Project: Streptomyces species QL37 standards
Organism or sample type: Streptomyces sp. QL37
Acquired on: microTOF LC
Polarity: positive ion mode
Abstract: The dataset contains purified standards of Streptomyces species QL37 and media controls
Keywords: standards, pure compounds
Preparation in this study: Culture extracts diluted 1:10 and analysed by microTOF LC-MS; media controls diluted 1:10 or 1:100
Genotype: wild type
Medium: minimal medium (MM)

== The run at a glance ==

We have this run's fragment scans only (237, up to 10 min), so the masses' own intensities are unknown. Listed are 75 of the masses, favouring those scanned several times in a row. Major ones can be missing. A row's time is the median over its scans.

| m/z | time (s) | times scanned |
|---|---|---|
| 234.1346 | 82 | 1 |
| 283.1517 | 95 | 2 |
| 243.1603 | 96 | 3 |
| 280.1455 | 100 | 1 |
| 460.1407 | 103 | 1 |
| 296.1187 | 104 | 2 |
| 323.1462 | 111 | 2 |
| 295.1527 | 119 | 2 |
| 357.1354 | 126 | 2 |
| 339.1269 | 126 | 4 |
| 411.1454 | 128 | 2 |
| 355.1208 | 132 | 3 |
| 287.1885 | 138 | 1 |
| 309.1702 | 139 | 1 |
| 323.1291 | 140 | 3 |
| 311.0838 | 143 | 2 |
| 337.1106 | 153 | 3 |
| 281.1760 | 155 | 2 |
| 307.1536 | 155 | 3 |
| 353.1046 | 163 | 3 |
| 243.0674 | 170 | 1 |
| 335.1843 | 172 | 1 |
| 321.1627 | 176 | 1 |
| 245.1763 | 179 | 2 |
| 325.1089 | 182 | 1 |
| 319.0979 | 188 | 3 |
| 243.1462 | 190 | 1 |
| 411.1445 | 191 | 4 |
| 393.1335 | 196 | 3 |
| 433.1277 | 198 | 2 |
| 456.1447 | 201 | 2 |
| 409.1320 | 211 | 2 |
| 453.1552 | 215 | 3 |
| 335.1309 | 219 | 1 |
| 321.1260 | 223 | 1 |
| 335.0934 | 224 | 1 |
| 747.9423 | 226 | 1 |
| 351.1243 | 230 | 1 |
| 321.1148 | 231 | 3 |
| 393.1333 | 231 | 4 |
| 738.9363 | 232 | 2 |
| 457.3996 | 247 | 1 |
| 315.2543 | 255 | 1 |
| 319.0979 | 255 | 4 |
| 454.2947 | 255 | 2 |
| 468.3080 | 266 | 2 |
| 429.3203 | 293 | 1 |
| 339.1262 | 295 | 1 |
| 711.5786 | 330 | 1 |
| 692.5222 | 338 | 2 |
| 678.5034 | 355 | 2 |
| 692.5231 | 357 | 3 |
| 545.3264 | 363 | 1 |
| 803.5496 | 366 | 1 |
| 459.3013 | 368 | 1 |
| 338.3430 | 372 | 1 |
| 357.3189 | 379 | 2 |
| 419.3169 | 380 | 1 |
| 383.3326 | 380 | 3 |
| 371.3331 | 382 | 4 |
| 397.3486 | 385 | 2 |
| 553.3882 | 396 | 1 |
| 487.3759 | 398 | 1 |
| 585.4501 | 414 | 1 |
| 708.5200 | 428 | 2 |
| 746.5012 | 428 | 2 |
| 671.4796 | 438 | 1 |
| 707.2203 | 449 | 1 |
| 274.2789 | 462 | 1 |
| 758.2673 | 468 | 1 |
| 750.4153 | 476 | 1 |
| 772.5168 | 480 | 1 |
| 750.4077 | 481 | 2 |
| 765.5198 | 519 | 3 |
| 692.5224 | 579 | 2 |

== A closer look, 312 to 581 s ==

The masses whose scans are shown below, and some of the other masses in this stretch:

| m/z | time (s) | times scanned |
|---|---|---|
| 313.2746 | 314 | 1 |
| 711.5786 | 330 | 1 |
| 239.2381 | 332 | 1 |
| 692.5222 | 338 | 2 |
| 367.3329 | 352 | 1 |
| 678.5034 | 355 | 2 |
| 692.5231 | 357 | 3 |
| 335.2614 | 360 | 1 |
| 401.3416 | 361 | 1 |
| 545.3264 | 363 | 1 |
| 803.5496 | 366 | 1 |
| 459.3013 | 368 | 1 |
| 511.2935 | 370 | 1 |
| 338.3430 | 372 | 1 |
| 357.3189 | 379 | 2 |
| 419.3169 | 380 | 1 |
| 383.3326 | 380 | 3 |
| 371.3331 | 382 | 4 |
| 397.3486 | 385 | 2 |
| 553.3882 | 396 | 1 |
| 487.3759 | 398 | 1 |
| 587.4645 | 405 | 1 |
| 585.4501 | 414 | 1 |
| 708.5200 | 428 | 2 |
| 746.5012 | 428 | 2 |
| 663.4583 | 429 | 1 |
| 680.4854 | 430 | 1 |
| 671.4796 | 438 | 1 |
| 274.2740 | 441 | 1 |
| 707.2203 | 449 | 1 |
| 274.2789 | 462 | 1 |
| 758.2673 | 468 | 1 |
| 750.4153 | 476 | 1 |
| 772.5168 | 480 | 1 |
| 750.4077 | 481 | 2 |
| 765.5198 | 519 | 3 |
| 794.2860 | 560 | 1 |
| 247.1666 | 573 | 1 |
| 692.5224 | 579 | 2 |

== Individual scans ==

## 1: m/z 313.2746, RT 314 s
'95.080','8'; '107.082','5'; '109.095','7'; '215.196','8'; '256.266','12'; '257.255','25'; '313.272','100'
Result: Best ion formula, uncertain: C19H37O3+. This scan alone may not settle the call.

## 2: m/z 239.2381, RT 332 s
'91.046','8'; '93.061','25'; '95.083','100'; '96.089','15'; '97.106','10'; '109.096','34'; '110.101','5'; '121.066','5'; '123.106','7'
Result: Best ion formula, uncertain: C16H31O+. Some main peaks are unassigned, so the spectrum may be mixed.

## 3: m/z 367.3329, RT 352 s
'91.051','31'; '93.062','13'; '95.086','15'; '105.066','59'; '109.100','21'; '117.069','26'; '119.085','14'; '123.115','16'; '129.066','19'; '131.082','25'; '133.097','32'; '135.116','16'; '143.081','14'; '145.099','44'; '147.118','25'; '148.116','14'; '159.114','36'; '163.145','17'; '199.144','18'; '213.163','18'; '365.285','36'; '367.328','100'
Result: Low-mass fragments fit 95.086 C7H11+. Tentative formulas, best first: C22H43N2O2+, score 0.41.

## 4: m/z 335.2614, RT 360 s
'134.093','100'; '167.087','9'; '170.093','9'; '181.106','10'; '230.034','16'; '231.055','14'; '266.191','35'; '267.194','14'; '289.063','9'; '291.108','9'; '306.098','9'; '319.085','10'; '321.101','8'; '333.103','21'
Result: Tentative formulas, best first: C21H35O3+, score 0.32.

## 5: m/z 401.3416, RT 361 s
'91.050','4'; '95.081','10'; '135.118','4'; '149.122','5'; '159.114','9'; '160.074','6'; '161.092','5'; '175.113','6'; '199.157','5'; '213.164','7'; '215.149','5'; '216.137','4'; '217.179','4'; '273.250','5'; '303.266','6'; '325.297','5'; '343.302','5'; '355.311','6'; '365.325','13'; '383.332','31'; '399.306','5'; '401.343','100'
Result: Best ion formula, uncertain: C27H45O2+.

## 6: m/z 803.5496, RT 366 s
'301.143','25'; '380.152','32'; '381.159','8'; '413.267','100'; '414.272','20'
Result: Best ion formula, uncertain: C48H76NaO8+. Confidence 0.75.

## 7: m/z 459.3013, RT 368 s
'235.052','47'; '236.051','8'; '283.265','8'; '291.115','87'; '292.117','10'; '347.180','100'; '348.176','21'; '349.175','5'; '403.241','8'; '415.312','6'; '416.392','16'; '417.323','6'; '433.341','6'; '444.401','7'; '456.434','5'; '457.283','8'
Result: C28H44O3P+; most likely C28H43O3P as [M+H]+. No structure assigned. Confidence 0.90.
Ranked candidates for C28H43O3P [M+H]+: bis(2,4-ditert-butylphenyl) hydrogen phosphite, CC(C)(C)c1ccc(OP(O)Oc2ccc(C(C)(C)C)cc2C(C)(C)C)c(C(C)(C)C)c1 0.49; bis(3,5-ditert-butylphenyl) hydrogen phosphite, CC(C)(C)c1cc(OP(O)Oc2cc(C(C)(C)C)cc(C(C)(C)C)c2)cc(C(C)(C)C)c1 0.03; bis(3,4-ditert-butylphenyl) hydrogen phosphite, CC(C)(C)c1ccc(OP(O)Oc2ccc(C(C)(C)C)c(C(C)(C)C)c2)cc1C(C)(C)C 0.03; none of these 0.45
Fragment ions: 291.115 = C16H20O3P+ (C12H24 lost); 347.180 = C20H28O3P+ (C8H16 lost); 403.241 = C24H36O3P+ (C4H8 lost)

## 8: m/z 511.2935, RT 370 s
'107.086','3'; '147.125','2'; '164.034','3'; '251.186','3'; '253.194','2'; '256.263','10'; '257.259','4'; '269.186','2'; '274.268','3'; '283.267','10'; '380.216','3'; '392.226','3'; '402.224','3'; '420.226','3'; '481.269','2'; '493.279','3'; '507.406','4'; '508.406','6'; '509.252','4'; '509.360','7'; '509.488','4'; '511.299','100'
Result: Composition C29H45NaO4P+; not identified further. This ion alone may not settle the call.

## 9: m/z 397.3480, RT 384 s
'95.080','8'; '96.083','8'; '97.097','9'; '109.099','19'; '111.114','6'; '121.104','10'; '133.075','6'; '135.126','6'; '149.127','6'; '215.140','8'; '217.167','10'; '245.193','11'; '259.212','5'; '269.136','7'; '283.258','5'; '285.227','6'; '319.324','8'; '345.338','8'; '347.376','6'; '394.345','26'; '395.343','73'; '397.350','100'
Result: Best ion formula, uncertain: C28H45O+. This scan alone may not settle the call. Some main peaks are unassigned, so the spectrum may be mixed.

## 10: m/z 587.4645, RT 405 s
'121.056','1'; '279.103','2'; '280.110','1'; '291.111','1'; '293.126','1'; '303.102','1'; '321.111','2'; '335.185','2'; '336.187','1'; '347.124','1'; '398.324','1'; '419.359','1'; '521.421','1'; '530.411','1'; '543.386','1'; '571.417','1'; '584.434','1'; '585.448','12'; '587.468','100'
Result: Tentative formulas, best first: C32H63N2O7+, score 0.13.

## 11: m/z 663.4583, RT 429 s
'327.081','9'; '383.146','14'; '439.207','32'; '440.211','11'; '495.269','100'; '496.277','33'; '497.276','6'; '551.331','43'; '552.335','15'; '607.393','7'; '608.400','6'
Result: Level 2: Tris(2,4-di-tert-butylphenyl)phosphate | C42H63O4P | [M+H]+ | CC(C)(C)c1ccc(OP(=O)(Oc2ccc(C(C)(C)C)cc2C(C)(C)C)Oc2ccc(C(C)(C)C)cc2C(C)(C)C)c(C(C)(C)C)c1.
Fragment ions: 439.207 = C26H32O4P+; 495.269 = C30H40O4P+ (C12H24 lost); 497.276 = C30H42O4P+ (C12H22 lost); 551.331 = C34H48O4P+ (C8H16 lost); 607.393 = C38H56O4P+ (C4H8 lost)

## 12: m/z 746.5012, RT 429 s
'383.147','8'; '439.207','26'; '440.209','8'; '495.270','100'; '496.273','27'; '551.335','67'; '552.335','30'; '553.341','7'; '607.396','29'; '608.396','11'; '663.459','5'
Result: Tentative formulas, best first: C46H68NO7+, score 0.09.

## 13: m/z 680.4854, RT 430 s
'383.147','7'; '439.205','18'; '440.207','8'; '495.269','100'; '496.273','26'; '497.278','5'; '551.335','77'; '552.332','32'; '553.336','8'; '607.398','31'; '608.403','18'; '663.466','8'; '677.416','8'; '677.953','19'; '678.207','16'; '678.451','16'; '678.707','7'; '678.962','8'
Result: Elutes with scan 11, and together they fit one molecule, C42H63O4P, as [M+H]+ there and [M+NH4]+ here. Likely Tris(2,4-di-tert-butylphenyl)phosphate, CC(C)(C)c1ccc(OP(=O)(Oc2ccc(C(C)(C)C)cc2C(C)(C)C)Oc2ccc(C(C)(C)C)cc2C(C)(C)C)c(C(C)(C)C)c1 (C42H63O4P, [M+NH4]+). Confidence 0.76.
Ranked candidates for C42H63O4P [M+NH4]+: Tris(2,4-di-tert-butylphenyl)phosphate, CC(C)(C)c1ccc(OP(=O)(Oc2ccc(C(C)(C)C)cc2C(C)(C)C)Oc2ccc(C(C)(C)C)cc2C(C)(C)C)c(C(C)(C)C)c1 0.76; none of these 0.24
Fragment ions: 439.205 = C26H32O4P+; 495.269 = C30H40O4P+ (C12H27N lost); 607.398 = C38H56O4P+ (C4H11N lost)

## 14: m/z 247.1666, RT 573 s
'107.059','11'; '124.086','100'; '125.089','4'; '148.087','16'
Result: Best ion formula, uncertain: C12H19N6+. Confidence 0.74.
Fragment ions: 107.059 = C6H7N2+ (C6H12N4 lost); 124.086 = C6H10N3+ (C6H9N3 lost); 148.087 = C8H10N3+ (C4H9N3 lost)

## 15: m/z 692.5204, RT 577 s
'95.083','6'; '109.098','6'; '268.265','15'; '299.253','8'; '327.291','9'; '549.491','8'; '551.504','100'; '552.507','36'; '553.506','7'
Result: A weak lead: PE 32:0, C37H74NO8P, [M+H]+. Confidence 0.59.
Fragment ions: 268.265 = C17H34NO+; 327.291 = C20H39O3+; 549.491 = C35H65O4+; 551.504 = C35H67O4+ (C2H8NO4P lost)

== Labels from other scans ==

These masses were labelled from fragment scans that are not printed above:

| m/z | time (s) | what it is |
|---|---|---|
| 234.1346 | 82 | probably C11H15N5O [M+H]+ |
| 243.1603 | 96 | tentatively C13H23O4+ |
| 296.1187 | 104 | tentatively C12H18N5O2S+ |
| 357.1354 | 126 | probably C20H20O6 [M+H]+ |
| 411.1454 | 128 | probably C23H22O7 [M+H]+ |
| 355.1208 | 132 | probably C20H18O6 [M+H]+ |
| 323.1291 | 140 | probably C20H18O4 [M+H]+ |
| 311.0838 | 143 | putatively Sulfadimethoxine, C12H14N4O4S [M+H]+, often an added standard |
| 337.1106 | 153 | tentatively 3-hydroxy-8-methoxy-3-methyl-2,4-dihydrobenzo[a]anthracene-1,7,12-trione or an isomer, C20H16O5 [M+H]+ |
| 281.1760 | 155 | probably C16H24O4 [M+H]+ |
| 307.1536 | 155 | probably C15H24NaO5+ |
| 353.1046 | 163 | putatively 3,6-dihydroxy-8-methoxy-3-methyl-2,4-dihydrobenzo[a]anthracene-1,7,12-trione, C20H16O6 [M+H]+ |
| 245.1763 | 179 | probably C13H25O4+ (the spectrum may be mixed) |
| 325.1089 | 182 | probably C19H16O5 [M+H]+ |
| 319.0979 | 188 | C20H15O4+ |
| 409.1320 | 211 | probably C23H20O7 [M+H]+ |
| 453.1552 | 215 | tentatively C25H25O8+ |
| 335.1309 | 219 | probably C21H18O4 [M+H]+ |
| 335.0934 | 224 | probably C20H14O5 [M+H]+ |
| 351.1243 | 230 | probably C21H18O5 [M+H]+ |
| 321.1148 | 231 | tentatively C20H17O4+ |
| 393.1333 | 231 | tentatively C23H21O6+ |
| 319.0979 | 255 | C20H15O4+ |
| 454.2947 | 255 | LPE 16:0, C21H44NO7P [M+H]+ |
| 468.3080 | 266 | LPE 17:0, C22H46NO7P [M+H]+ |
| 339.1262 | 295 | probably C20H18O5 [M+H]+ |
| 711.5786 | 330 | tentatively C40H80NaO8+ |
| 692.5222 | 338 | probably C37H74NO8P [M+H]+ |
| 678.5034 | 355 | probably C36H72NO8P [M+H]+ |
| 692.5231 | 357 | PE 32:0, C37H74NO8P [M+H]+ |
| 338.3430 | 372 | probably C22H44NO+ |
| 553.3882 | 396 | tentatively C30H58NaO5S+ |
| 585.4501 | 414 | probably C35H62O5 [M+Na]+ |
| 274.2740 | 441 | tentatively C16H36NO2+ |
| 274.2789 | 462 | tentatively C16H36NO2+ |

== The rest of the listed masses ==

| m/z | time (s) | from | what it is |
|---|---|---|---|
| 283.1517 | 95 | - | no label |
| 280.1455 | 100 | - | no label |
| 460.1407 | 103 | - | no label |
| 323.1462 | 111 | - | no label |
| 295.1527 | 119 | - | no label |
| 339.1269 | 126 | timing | probably [M+H-H2O]+ of the molecule that gives 357.1354 (C20H20O6) |
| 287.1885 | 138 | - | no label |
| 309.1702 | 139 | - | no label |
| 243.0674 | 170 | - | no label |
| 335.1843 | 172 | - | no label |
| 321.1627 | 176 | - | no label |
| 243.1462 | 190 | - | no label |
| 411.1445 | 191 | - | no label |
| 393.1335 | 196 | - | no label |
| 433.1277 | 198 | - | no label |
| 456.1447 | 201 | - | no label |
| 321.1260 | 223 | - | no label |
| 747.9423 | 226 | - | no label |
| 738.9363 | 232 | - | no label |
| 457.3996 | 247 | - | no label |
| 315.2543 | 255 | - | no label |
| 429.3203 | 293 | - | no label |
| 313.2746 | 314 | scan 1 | tentatively C19H37O3+ |
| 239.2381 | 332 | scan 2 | tentatively C16H31O+ (the spectrum may be mixed) |
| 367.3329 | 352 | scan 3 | no label |
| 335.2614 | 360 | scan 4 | no label |
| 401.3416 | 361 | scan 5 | tentatively C27H45O2+ |
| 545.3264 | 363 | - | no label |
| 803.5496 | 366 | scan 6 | tentatively C48H76NaO8+ |
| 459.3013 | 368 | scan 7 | probably C28H43O3P [M+H]+ |
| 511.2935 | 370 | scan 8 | probably C29H45NaO4P+ |
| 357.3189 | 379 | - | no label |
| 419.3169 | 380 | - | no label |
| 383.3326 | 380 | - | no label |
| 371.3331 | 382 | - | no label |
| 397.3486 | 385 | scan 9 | tentatively C28H45O+ (the spectrum may be mixed) |
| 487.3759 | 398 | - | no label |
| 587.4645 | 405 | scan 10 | no label |
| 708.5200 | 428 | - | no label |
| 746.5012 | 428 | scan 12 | no label |
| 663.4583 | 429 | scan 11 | putatively Tris(2,4-di-tert-butylphenyl)phosphate, C42H63O4P [M+H]+, usually a lab contaminant |
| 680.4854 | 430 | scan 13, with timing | probably [M+NH4]+ of the molecule that gives 663.4583 (putatively Tris(2,4-di-tert-butylphenyl)phosphate), usually a lab contaminant |
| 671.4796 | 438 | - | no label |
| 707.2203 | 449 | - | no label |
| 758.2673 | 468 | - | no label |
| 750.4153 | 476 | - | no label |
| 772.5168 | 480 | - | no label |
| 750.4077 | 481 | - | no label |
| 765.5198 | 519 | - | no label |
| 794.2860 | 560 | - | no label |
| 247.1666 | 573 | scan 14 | tentatively C12H19N6+ |
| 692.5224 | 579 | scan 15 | tentatively PE 32:0, C37H74NO8P [M+H]+ |

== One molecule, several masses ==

- At 126 s, 2 masses probably come from one molecule, C20H20O6: 357.1354 [M+H]+ and 339.1269 [M+H-H2O]+.
- At 429 s, 2 masses probably come from one molecule, putatively Tris(2,4-di-tert-butylphenyl)phosphate (C42H63O4P), usually a lab contaminant: 663.4583 [M+H]+ and 680.4854 [M+NH4]+.